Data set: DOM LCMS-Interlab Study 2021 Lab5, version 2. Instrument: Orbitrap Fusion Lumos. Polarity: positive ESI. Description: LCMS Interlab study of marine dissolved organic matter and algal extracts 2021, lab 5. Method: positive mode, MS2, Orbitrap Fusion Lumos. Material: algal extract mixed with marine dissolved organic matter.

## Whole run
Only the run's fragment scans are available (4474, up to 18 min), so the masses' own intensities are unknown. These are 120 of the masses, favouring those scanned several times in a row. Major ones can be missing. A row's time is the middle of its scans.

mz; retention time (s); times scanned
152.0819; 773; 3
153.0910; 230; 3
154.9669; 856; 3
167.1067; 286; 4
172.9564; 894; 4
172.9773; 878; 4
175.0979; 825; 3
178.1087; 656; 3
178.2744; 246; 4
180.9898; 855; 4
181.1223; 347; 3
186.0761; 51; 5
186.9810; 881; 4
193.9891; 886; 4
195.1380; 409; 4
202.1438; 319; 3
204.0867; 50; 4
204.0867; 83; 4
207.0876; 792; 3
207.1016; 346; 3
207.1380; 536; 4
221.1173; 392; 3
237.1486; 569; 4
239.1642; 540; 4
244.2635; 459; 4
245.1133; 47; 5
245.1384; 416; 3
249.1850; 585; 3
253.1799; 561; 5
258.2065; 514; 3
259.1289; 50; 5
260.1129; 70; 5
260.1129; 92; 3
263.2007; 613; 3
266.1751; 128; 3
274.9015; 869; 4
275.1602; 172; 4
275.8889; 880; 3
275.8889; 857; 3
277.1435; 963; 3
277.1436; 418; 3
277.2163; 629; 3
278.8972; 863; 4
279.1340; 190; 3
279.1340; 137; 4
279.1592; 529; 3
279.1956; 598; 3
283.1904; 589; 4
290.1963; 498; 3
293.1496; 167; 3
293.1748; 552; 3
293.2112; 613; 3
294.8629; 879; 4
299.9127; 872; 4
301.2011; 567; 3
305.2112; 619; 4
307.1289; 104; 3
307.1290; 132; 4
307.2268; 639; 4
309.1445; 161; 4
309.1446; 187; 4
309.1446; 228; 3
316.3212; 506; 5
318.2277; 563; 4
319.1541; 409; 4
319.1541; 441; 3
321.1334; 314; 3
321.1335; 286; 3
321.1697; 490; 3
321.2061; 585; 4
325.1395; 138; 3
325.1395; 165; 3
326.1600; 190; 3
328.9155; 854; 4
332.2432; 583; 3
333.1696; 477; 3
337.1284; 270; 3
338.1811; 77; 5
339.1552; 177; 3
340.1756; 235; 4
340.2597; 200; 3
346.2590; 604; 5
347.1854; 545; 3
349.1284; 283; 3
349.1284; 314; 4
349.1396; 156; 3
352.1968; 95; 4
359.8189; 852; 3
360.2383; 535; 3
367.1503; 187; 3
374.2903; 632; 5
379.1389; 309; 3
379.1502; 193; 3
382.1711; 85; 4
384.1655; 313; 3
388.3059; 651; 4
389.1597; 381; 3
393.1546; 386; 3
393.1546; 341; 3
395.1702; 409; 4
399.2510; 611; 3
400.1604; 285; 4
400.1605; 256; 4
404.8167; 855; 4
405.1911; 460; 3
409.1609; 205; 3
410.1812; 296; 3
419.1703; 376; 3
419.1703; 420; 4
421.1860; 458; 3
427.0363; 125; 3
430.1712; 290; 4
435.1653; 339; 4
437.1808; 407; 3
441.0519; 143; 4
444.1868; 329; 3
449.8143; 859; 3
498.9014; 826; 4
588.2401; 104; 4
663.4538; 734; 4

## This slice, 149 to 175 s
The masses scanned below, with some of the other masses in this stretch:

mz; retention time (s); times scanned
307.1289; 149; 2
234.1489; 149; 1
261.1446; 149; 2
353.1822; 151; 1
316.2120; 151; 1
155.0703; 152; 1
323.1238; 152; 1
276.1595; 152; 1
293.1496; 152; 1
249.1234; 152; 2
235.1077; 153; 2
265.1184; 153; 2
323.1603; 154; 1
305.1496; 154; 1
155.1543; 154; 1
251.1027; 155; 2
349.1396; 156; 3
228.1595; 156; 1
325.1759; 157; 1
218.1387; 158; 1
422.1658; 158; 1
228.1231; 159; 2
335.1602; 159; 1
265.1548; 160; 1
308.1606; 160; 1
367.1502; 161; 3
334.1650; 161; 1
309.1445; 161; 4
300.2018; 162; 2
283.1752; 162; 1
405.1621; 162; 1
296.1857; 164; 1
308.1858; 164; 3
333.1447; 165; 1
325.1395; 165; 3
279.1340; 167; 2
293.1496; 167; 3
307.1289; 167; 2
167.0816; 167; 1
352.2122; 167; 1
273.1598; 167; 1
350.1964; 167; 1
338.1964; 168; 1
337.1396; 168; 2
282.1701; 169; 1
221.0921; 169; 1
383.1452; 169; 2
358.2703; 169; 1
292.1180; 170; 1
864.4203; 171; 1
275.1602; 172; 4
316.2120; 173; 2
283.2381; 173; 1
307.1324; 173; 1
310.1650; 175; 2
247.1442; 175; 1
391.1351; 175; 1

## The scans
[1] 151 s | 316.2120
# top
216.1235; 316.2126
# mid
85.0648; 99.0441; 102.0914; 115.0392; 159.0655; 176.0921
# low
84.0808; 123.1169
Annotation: [M+H]+ of C16H29NO5; best candidate, uncertain: COC(=O)CCC(=O)OCCN1C(C)(C)CC(O)CC1(C)C.
Possible structures for C16H29NO5 [M+H]+ (probability):
  COC(=O)CCC(=O)OCCN1C(C)(C)CC(O)CC1(C)C (0.65)
  C=C(CC(=O)OC)OOCCN1C(C)(C)CC(O)CC1(C)C (0.06)
  COC(=O)CCC(=O)OCCN1C(C)(C)CCC(O)C1(C)C (0.03)
  other (0.26)
Peak assignments:
  m/z 316.2126 C16H30NO5+ precursor
  m/z 216.1235 C10H18NO4+
  m/z 176.0921 C7H14NO4+
  m/z 159.0655 C7H11O4+
  m/z 123.1169 C9H15+
  m/z 115.0392 C5H7O3+
  m/z 102.0914 C5H12NO+
  m/z 99.0441 C5H7O2+
  m/z 85.0648 C5H9O+
  m/z 84.0808 C5H10N+

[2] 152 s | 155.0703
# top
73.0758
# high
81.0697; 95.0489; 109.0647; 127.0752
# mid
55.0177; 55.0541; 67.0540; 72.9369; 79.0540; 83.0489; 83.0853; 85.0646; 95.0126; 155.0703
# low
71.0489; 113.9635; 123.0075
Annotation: The ion is C8H11O3+.
Peak assignments:
  m/z 155.0703 C8H11O3+ precursor
  m/z 127.0752 C7H11O2+ loss of CO
  m/z 109.0647 C7H9O+ loss of CH2O2
  m/z 95.0489 C6H7O+ loss of C2H4O2
  m/z 95.0126 C5H3O2+ loss of C3H8O
  m/z 85.0646 C5H9O+ loss of C3H2O2
  m/z 83.0853 C6H11+ loss of C2O3
  m/z 83.0489 C5H7O+ loss of C3H4O2
  m/z 81.0697 C6H9+ loss of C2H2O3
  m/z 79.0540 C6H7+ loss of C2H4O3
  m/z 71.0489 C4H7O+ loss of C4H4O2
  m/z 67.0540 C5H7+ loss of C3H4O3
  m/z 55.0541 C4H7+
  m/z 55.0177 C3H3O+

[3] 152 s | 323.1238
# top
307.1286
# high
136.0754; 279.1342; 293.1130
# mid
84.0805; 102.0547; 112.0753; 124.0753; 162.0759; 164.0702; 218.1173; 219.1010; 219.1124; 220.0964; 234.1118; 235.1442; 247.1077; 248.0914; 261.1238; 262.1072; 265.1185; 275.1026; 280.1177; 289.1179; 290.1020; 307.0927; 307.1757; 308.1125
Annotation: Likely formula C15H18N2O6 ([M+H]+, ion C15H19N2O6+). This scan alone may not settle the call.
Peak assignments:
  m/z 307.0927 C14H15N2O6+ loss of CH4
  m/z 293.1130 C14H17N2O5+ loss of CH2O
  m/z 280.1177 C14H18NO5+ loss of HNCO
  m/z 279.1342 C14H19N2O4+ loss of CO2
  m/z 275.1026 C14H15N2O4+ loss of CH4O2
  m/z 265.1185 C13H17N2O4+ loss of C2H2O2
  m/z 262.1072 C14H16NO4+ loss of CH3NO2
  m/z 261.1238 C14H17N2O3+ loss of CH2O3
  m/z 248.0914 C13H14NO4+ loss of C2H5NO2
  m/z 247.1077 C13H15N2O3+ loss of C2H4O3
  m/z 235.1442 C13H19N2O2+ loss of C2O4
  m/z 234.1118 C13H16NO3+ loss of C2H3NO3
  m/z 220.0964 C12H14NO3+
  m/z 219.1124 C12H15N2O2+
  m/z 219.1010 C13H15O3+
  m/z 218.1173 C13H16NO2+
  m/z 164.0702 C9H10NO2+
  m/z 162.0759 C6H12NO4+
  m/z 136.0754 C8H10NO+
  m/z 124.0753 C7H10NO+
  m/z 112.0753 C6H10NO+
  m/z 102.0547 C4H8NO2+
  m/z 84.0805 C5H10N+

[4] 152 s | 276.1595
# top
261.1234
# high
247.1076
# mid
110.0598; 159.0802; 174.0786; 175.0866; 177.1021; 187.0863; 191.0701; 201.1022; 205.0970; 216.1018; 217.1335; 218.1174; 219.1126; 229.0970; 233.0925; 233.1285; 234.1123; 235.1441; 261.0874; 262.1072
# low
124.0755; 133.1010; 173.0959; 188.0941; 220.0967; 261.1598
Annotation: Reads as calcium adduct ion (CaC10H26N3O3+).

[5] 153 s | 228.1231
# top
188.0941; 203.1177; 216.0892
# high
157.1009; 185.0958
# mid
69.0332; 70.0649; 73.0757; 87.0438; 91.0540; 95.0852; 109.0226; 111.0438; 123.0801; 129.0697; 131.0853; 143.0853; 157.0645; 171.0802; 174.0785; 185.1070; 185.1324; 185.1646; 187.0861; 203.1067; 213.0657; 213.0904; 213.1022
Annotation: Tentative composition C11H18NO4+. This ion alone may not settle the call. Some main peaks are unassigned, so the spectrum may be mixed.

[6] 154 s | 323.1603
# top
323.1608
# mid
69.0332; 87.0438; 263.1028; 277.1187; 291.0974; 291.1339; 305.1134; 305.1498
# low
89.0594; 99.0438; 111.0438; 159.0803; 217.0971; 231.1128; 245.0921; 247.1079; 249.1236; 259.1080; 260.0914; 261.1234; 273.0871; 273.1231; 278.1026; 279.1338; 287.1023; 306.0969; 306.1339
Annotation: Tentative composition C16H23N2O5+. This scan alone may not settle the call.
Peak assignments:
  m/z 323.1608 C16H23N2O5+ precursor
  m/z 306.1339 C16H20NO5+ loss of NH3
  m/z 305.1498 C16H21N2O4+ loss of H2O
  m/z 291.1339 C15H19N2O4+ loss of CH4O
  m/z 279.1338 C14H19N2O4+ loss of C2H4O
  m/z 278.1026 C14H16NO5+ loss of C2H7N
  m/z 277.1187 C14H17N2O4+ loss of C2H6O
  m/z 273.1231 C15H17N2O3+
  m/z 263.1028 C13H15N2O4+ loss of C3H8O
  m/z 261.1234 C14H17N2O3+ loss of C2H6O2
  m/z 260.0914 C14H14NO4+
  m/z 259.1080 C14H15N2O3+
  m/z 249.1236 C13H17N2O3+ loss of C3H6O2
  m/z 247.1079 C13H15N2O3+ loss of C3H8O2
  m/z 245.0921 C13H13N2O3+
  m/z 231.1128 C13H15N2O2+ loss of C3H8O3
  m/z 217.0971 C12H13N2O2+
  m/z 159.0803 C11H11O+
  m/z 111.0438 C6H7O2+
  m/z 99.0438 C5H7O2+
  m/z 89.0594 C4H9O2+
  m/z 87.0438 C4H7O2+
  m/z 69.0332 C4H5O+

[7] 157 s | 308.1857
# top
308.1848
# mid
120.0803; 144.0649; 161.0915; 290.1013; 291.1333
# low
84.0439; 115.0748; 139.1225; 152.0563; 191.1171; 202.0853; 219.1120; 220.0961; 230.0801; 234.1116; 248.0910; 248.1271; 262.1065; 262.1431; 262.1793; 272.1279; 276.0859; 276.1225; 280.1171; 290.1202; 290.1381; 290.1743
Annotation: Tentative composition C17H26NO4+.
Peak assignments:
  m/z 308.1848 C17H26NO4+ precursor
  m/z 290.1743 C17H24NO3+ loss of H2O
  m/z 262.1793 C16H24NO2+ loss of CH2O2
  m/z 262.1431 C15H20NO3+ loss of C2H6O
  m/z 248.1271 C14H18NO3+ loss of C3H8O
  m/z 234.1116 C13H16NO3+ loss of C4H10O
  m/z 220.0961 C12H14NO3+ loss of C5H12O
  m/z 144.0649 C6H10NO3+
  m/z 120.0803 C8H10N+
  m/z 115.0748 C6H11O2+
  m/z 84.0439 C4H6NO+

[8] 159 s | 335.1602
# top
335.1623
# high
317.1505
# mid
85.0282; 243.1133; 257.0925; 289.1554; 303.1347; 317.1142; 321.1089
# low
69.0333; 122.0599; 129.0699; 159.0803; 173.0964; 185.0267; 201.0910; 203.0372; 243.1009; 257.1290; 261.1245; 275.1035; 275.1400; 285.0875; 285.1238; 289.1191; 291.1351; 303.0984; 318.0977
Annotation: Mass differences fit CH4O to 303.1347, CH2O2 to 289.1554. Low-mass fragments fit 129.0699 C10H9+, 122.0599 C7H8NO+, 85.0282 C4H5O2+, 69.0333 C4H5O+.

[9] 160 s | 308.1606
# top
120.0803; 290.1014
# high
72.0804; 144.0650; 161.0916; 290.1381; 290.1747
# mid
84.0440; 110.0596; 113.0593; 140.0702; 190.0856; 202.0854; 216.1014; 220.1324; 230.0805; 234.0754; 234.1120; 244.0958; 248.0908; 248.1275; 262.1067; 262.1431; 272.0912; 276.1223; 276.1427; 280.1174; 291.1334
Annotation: Mass differences fit NH3 to 291.1334. Low-mass fragments fit 161.0916 C6H13N2O3+, 144.0650 C6H10NO3+, 140.0702 C7H10NO2+, 120.0803 C8H10N+, 113.0593 C6H9O2+, 110.0596 C6H8NO+, 84.0440 C4H6NO+, 72.0804 C4H10N+. Often a marker: 120.0803 (phenylalanine immonium); isomers are possible.

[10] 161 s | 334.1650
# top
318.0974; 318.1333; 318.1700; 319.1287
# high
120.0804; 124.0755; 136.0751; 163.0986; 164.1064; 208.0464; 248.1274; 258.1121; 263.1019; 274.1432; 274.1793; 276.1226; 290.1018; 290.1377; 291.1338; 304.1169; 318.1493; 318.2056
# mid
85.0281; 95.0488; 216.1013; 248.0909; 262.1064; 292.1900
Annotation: Likely formula C18H23NO5 ([M+H]+, ion C18H24NO5+).
Peak assignments:
  m/z 318.1333 C17H20NO5+ loss of CH4
  m/z 304.1169 C16H18NO5+ loss of C2H6
  m/z 290.1377 C16H20NO4+ loss of C2H4O
  m/z 290.1018 C15H16NO5+ loss of C3H8
  m/z 276.1226 C15H18NO4+ loss of C3H6O
  m/z 274.1432 C16H20NO3+ loss of C2H4O2
  m/z 262.1064 C14H16NO4+ loss of C4H8O
  m/z 258.1121 C15H16NO3+ loss of C3H8O2
  m/z 248.1274 C14H18NO3+ loss of C4H6O2
  m/z 248.0909 C13H14NO4+ loss of C5H10O
  m/z 216.1013 C13H14NO2+
  m/z 164.1064 C10H14NO+
  m/z 163.0986 C10H13NO+•
  m/z 136.0751 C8H10NO+
  m/z 124.0755 C7H10NO+
  m/z 120.0804 C8H10N+
  m/z 95.0488 C6H7O+
  m/z 85.0281 C4H5O2+

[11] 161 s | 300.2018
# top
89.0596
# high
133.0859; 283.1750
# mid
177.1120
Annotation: C12H26O7, seen as [M+NH4]+; assigned to Hexaethylene glycol, OCCOCCOCCOCCOCCOCCO.
Possible structures for C12H26O7 [M+NH4]+ (probability):
  Hexaethylene glycol, OCCOCCOCCOCCOCCOCCO (0.95)
  other (0.05)
Peak assignments:
  m/z 283.1750 C12H27O7+ loss of NH3
  m/z 133.0859 C6H13O3+
  m/z 89.0596 C4H9O2+

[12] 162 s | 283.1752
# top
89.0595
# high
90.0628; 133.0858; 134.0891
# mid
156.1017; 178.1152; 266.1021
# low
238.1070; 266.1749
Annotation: Appears at about the same time as scan 11, and together they fit one molecule, C12H26O7, as [M+NH4]+ there and [M+H]+ here. [M+H]+ of C12H26O7; best candidate, uncertain: Hexaethylene glycol, OCCOCCOCCOCCOCCOCCO.
Possible structures for C12H26O7 [M+H]+ (probability):
  Hexaethylene glycol, OCCOCCOCCOCCOCCOCCO (0.56)
  other (0.44)
Peak assignments:
  m/z 133.0858 C6H13O3+
  m/z 89.0595 C4H9O2+

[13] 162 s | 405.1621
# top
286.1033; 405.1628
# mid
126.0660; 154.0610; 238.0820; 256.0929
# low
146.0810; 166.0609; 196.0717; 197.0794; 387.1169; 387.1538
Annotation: Low-mass fragments fit 154.0610 C6H8N3O2+, 146.0810 C6H12NO3+, 126.0660 C5H8N3O+. Candidate ion formulas, none certain: C15H25N4O9+ 0.48.

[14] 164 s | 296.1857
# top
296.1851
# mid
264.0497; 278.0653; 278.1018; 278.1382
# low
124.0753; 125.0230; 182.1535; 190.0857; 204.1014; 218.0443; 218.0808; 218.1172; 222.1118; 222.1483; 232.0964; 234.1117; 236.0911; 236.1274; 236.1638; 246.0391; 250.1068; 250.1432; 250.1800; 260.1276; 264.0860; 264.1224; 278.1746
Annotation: Tentative composition C16H26NO4+. This scan alone may not settle the call.

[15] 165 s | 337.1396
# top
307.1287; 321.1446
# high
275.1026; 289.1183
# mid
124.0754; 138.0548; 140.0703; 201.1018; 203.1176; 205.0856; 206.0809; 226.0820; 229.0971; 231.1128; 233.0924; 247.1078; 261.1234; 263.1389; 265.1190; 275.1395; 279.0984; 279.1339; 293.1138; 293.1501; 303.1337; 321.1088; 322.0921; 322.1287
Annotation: The ion is C16H21N2O6+. This scan alone may not settle the call.
Peak assignments:
  m/z 307.1287 C15H19N2O5+ loss of CH2O
  m/z 293.1501 C15H21N2O4+ loss of CO2
  m/z 289.1183 C15H17N2O4+ loss of CH4O2
  m/z 279.1339 C14H19N2O4+ loss of C2H2O2
  m/z 275.1395 C15H19N2O3+ loss of CH2O3
  m/z 275.1026 C14H15N2O4+ loss of C2H6O2
  m/z 263.1389 C14H19N2O3+ loss of C2H2O3
  m/z 261.1234 C14H17N2O3+ loss of C2H4O3
  m/z 247.1078 C13H15N2O3+ loss of C3H6O3
  m/z 233.0924 C12H13N2O3+
  m/z 231.1128 C13H15N2O2+
  m/z 229.0971 C13H13N2O2+
  m/z 206.0809 C11H12NO3+
  m/z 205.0856 C12H13O3+
  m/z 203.1176 C12H15N2O+
  m/z 201.1018 C12H13N2O+
  m/z 140.0703 C7H10NO2+
  m/z 138.0548 C7H8NO2+
  m/z 124.0754 C7H10NO+

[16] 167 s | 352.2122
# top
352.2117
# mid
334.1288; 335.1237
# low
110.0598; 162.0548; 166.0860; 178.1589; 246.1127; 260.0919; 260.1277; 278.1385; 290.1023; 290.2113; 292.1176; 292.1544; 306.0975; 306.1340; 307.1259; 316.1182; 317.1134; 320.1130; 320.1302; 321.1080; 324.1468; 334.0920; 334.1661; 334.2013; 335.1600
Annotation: Tentative composition C19H30NO5+. This ion alone may not settle the call.

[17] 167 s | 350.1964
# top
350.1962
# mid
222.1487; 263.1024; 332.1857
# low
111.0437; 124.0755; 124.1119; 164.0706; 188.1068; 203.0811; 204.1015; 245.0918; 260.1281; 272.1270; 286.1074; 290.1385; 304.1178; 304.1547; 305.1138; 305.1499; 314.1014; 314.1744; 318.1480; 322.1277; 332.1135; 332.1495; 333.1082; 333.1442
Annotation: Mass differences fit H2O to 332.1857, 2 H2O to 314.1744, C2H6O to 304.1547. Low-mass fragments fit 124.1119 C8H14N+, 124.0755 C7H10NO+, 111.0437 C6H7O2+.

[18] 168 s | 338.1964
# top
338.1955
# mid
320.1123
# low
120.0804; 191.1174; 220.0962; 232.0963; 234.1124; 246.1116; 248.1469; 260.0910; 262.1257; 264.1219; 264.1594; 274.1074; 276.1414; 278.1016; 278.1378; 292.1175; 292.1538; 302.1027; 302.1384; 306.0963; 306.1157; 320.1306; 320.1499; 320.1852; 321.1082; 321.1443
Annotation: Tentative composition C18H28NO5+.

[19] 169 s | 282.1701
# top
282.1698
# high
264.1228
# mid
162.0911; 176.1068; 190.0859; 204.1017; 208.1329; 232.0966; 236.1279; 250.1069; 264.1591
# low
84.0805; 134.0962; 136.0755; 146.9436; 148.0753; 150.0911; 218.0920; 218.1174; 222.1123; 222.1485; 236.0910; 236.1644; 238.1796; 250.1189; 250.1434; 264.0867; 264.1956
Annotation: Likely formula C15H23NO4 ([M+H]+, ion C15H24NO4+).

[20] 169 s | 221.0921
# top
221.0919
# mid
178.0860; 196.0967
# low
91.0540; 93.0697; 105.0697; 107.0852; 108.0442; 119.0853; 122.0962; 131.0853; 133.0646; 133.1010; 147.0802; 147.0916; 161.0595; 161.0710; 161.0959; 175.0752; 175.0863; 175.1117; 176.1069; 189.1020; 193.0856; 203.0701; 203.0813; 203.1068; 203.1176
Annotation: Tentative composition C11H13N2O3+.
Peak assignments:
  m/z 221.0919 C11H13N2O3+ precursor
  m/z 203.0813 C11H11N2O2+ loss of H2O
  m/z 178.0860 C10H12NO2+ loss of HNCO
  m/z 175.0863 C10H11N2O+ loss of CH2O2
  m/z 161.0710 C9H9N2O+ loss of C2H4O2
  m/z 161.0595 C10H9O2+ loss of CH4N2O
  m/z 147.0916 C9H11N2+ loss of C2H2O3
  m/z 147.0802 C10H11O+ loss of CH2N2O2
  m/z 133.1010 C10H13+ loss of CN2O3
  m/z 133.0646 C9H9O+ loss of C2H4N2O2
  m/z 131.0853 C10H11+ loss of CH2N2O3
  m/z 122.0962 C8H12N+ loss of C3HNO3
  m/z 119.0853 C9H11+
  m/z 108.0442 C6H6NO+
  m/z 107.0852 C8H11+
  m/z 105.0697 C8H9+
  m/z 93.0697 C7H9+
  m/z 91.0540 C7H7+

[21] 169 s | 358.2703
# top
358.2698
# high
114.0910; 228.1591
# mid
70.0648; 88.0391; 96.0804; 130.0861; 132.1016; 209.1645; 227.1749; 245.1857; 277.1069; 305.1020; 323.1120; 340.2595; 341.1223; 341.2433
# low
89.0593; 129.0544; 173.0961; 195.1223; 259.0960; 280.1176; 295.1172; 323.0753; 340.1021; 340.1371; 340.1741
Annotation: [M+H]+ of C18H35N3O4; best candidate, uncertain: 6-[6-(6-aminohexanoylamino)hexanoylamino]hexanoic acid, NCCCCCC(=O)NCCCCCC(=O)NCCCCCC(=O)O.
Possible structures for C18H35N3O4 [M+H]+ (probability):
  6-[6-(6-aminohexanoylamino)hexanoylamino]hexanoic acid, NCCCCCC(=O)NCCCCCC(=O)NCCCCCC(=O)O (0.51)
  other (0.49)
Peak assignments:
  m/z 358.2698 C18H36N3O4+ precursor
  m/z 341.2433 C18H33N2O4+ loss of NH3
  m/z 340.2595 C18H34N3O3+ loss of H2O
  m/z 245.1857 C12H25N2O3+
  m/z 228.1591 C12H22NO3+
  m/z 227.1749 C12H23N2O2+
  m/z 209.1645 C12H21N2O+
  m/z 173.0961 C12H13O+
  m/z 132.1016 C6H14NO2+
  m/z 130.0861 C6H12NO2+
  m/z 129.0544 C6H9O3+
  m/z 114.0910 C6H12NO+
  m/z 96.0804 C6H10N+
  m/z 88.0391 C3H6NO2+
  m/z 70.0648 C4H8N+

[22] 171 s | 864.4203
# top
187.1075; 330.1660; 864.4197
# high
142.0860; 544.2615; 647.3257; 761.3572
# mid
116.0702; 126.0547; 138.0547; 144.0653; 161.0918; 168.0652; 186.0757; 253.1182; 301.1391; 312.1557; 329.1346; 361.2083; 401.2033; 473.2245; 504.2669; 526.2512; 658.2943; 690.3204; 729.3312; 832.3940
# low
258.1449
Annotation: Likely formula C36H61N7O17 ([M+H]+, ion C36H62N7O17+).
Peak assignments:
  m/z 864.4197 C36H62N7O17+ precursor
  m/z 832.3940 C35H58N7O16+ loss of CH4O
  m/z 544.2615 C23H38N5O10+
  m/z 473.2245 C20H33N4O9+
  m/z 401.2033 C17H29N4O7+
  m/z 361.2083 C15H29N4O6+
  m/z 301.1391 C13H21N2O6+
  m/z 253.1182 C12H17N2O4+
  m/z 187.1075 C8H15N2O3+
  m/z 186.0757 C8H12NO4+
  m/z 168.0652 C8H10NO3+
  m/z 161.0918 C6H13N2O3+
  m/z 144.0653 C6H10NO3+
  m/z 142.0860 C7H12NO2+
  m/z 138.0547 C7H8NO2+
  m/z 126.0547 C6H8NO2+
  m/z 116.0702 C5H10NO2+

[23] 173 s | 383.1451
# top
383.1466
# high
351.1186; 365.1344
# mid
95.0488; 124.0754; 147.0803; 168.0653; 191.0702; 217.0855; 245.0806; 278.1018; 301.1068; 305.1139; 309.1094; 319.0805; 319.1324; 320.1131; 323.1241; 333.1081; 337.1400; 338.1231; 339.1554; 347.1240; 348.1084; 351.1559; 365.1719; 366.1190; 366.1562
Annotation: Likely formula C17H22N2O8 ([M+H]+, ion C17H23N2O8+). This scan alone may not settle the call.
Peak assignments:
  m/z 383.1466 C17H23N2O8+ precursor
  m/z 366.1190 C17H20NO8+ loss of NH3
  m/z 365.1344 C17H21N2O7+ loss of H2O
  m/z 351.1186 C16H19N2O7+ loss of CH4O
  m/z 347.1240 C17H19N2O6+ loss of 2 H2O
  m/z 339.1554 C16H23N2O6+ loss of CO2
  m/z 338.1231 C16H20NO7+ loss of CH3NO
  m/z 337.1400 C16H21N2O6+ loss of CH2O2
  m/z 333.1081 C16H17N2O6+
  m/z 323.1241 C15H19N2O6+ loss of C2H4O2
  m/z 320.1131 C16H18NO6+ loss of CH5NO2
  m/z 319.0805 C16H15O7+
  m/z 278.1018 C14H16NO5+
  m/z 245.0806 C14H13O4+
  m/z 217.0855 C13H13O3+
  m/z 191.0702 C11H11O3+
  m/z 168.0653 C8H10NO3+
  m/z 147.0803 C10H11O+
  m/z 124.0754 C7H10NO+
  m/z 95.0488 C6H7O+

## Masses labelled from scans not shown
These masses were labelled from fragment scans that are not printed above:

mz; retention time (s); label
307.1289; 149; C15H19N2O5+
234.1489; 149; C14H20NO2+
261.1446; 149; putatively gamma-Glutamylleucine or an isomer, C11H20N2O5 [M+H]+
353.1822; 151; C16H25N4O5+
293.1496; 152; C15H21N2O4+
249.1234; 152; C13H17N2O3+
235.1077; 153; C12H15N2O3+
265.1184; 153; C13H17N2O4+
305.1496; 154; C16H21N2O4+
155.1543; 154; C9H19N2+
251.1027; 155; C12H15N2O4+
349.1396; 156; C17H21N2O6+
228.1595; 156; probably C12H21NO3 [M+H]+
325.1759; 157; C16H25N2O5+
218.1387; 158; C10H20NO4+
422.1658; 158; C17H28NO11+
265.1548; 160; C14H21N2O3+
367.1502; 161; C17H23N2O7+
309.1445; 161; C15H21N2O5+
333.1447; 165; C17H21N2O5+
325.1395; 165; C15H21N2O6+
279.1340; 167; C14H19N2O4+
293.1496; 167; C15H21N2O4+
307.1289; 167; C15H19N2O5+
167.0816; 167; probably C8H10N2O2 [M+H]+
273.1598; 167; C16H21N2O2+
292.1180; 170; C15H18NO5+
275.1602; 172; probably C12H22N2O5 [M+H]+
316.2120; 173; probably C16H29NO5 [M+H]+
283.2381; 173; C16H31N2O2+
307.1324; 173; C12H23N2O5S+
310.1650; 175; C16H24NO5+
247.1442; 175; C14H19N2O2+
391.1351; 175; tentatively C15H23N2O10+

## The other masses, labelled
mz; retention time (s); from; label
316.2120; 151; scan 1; tentatively COC(=O)CCC(=O)OCCN1C(C)(C)CC(O)CC1(C)C, C16H29NO5 [M+H]+, usually a lab contaminant
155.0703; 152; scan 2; C8H11O3+
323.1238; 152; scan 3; probably C15H18N2O6 [M+H]+
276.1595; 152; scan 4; probably a calcium adduct ion
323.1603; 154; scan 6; tentatively C16H23N2O5+
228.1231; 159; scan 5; tentatively C11H18NO4+ (the spectrum may be mixed)
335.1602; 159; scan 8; unlabelled
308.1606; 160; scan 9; unlabelled
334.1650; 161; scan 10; probably C18H23NO5 [M+H]+
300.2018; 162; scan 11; Hexaethylene glycol, C12H26O7 [M+NH4]+, usually a lab contaminant
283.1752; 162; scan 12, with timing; probably [M+H]+ of the molecule that gives 300.2018 (Hexaethylene glycol), usually a lab contaminant
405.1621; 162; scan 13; unlabelled
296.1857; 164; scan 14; tentatively C16H26NO4+
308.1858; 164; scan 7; tentatively C17H26NO4+
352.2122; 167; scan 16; tentatively C19H30NO5+
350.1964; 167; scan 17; unlabelled
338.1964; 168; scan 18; tentatively C18H28NO5+
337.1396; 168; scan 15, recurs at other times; probably C16H21N2O6+ (perhaps background, or a peak's tail)
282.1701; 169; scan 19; probably C15H23NO4 [M+H]+
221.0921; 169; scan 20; tentatively C11H13N2O3+
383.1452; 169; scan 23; probably C17H22N2O8 [M+H]+
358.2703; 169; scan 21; tentatively 6-[6-(6-aminohexanoylamino)hexanoylamino]hexanoic acid, C18H35N3O4 [M+H]+, usually a lab contaminant
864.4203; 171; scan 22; probably C36H61N7O17 [M+H]+

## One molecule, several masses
- At 162 s, 2 masses probably come from one molecule, Hexaethylene glycol (C12H26O7), usually a lab contaminant: 300.2018 [M+NH4]+ and 283.1752 [M+H]+.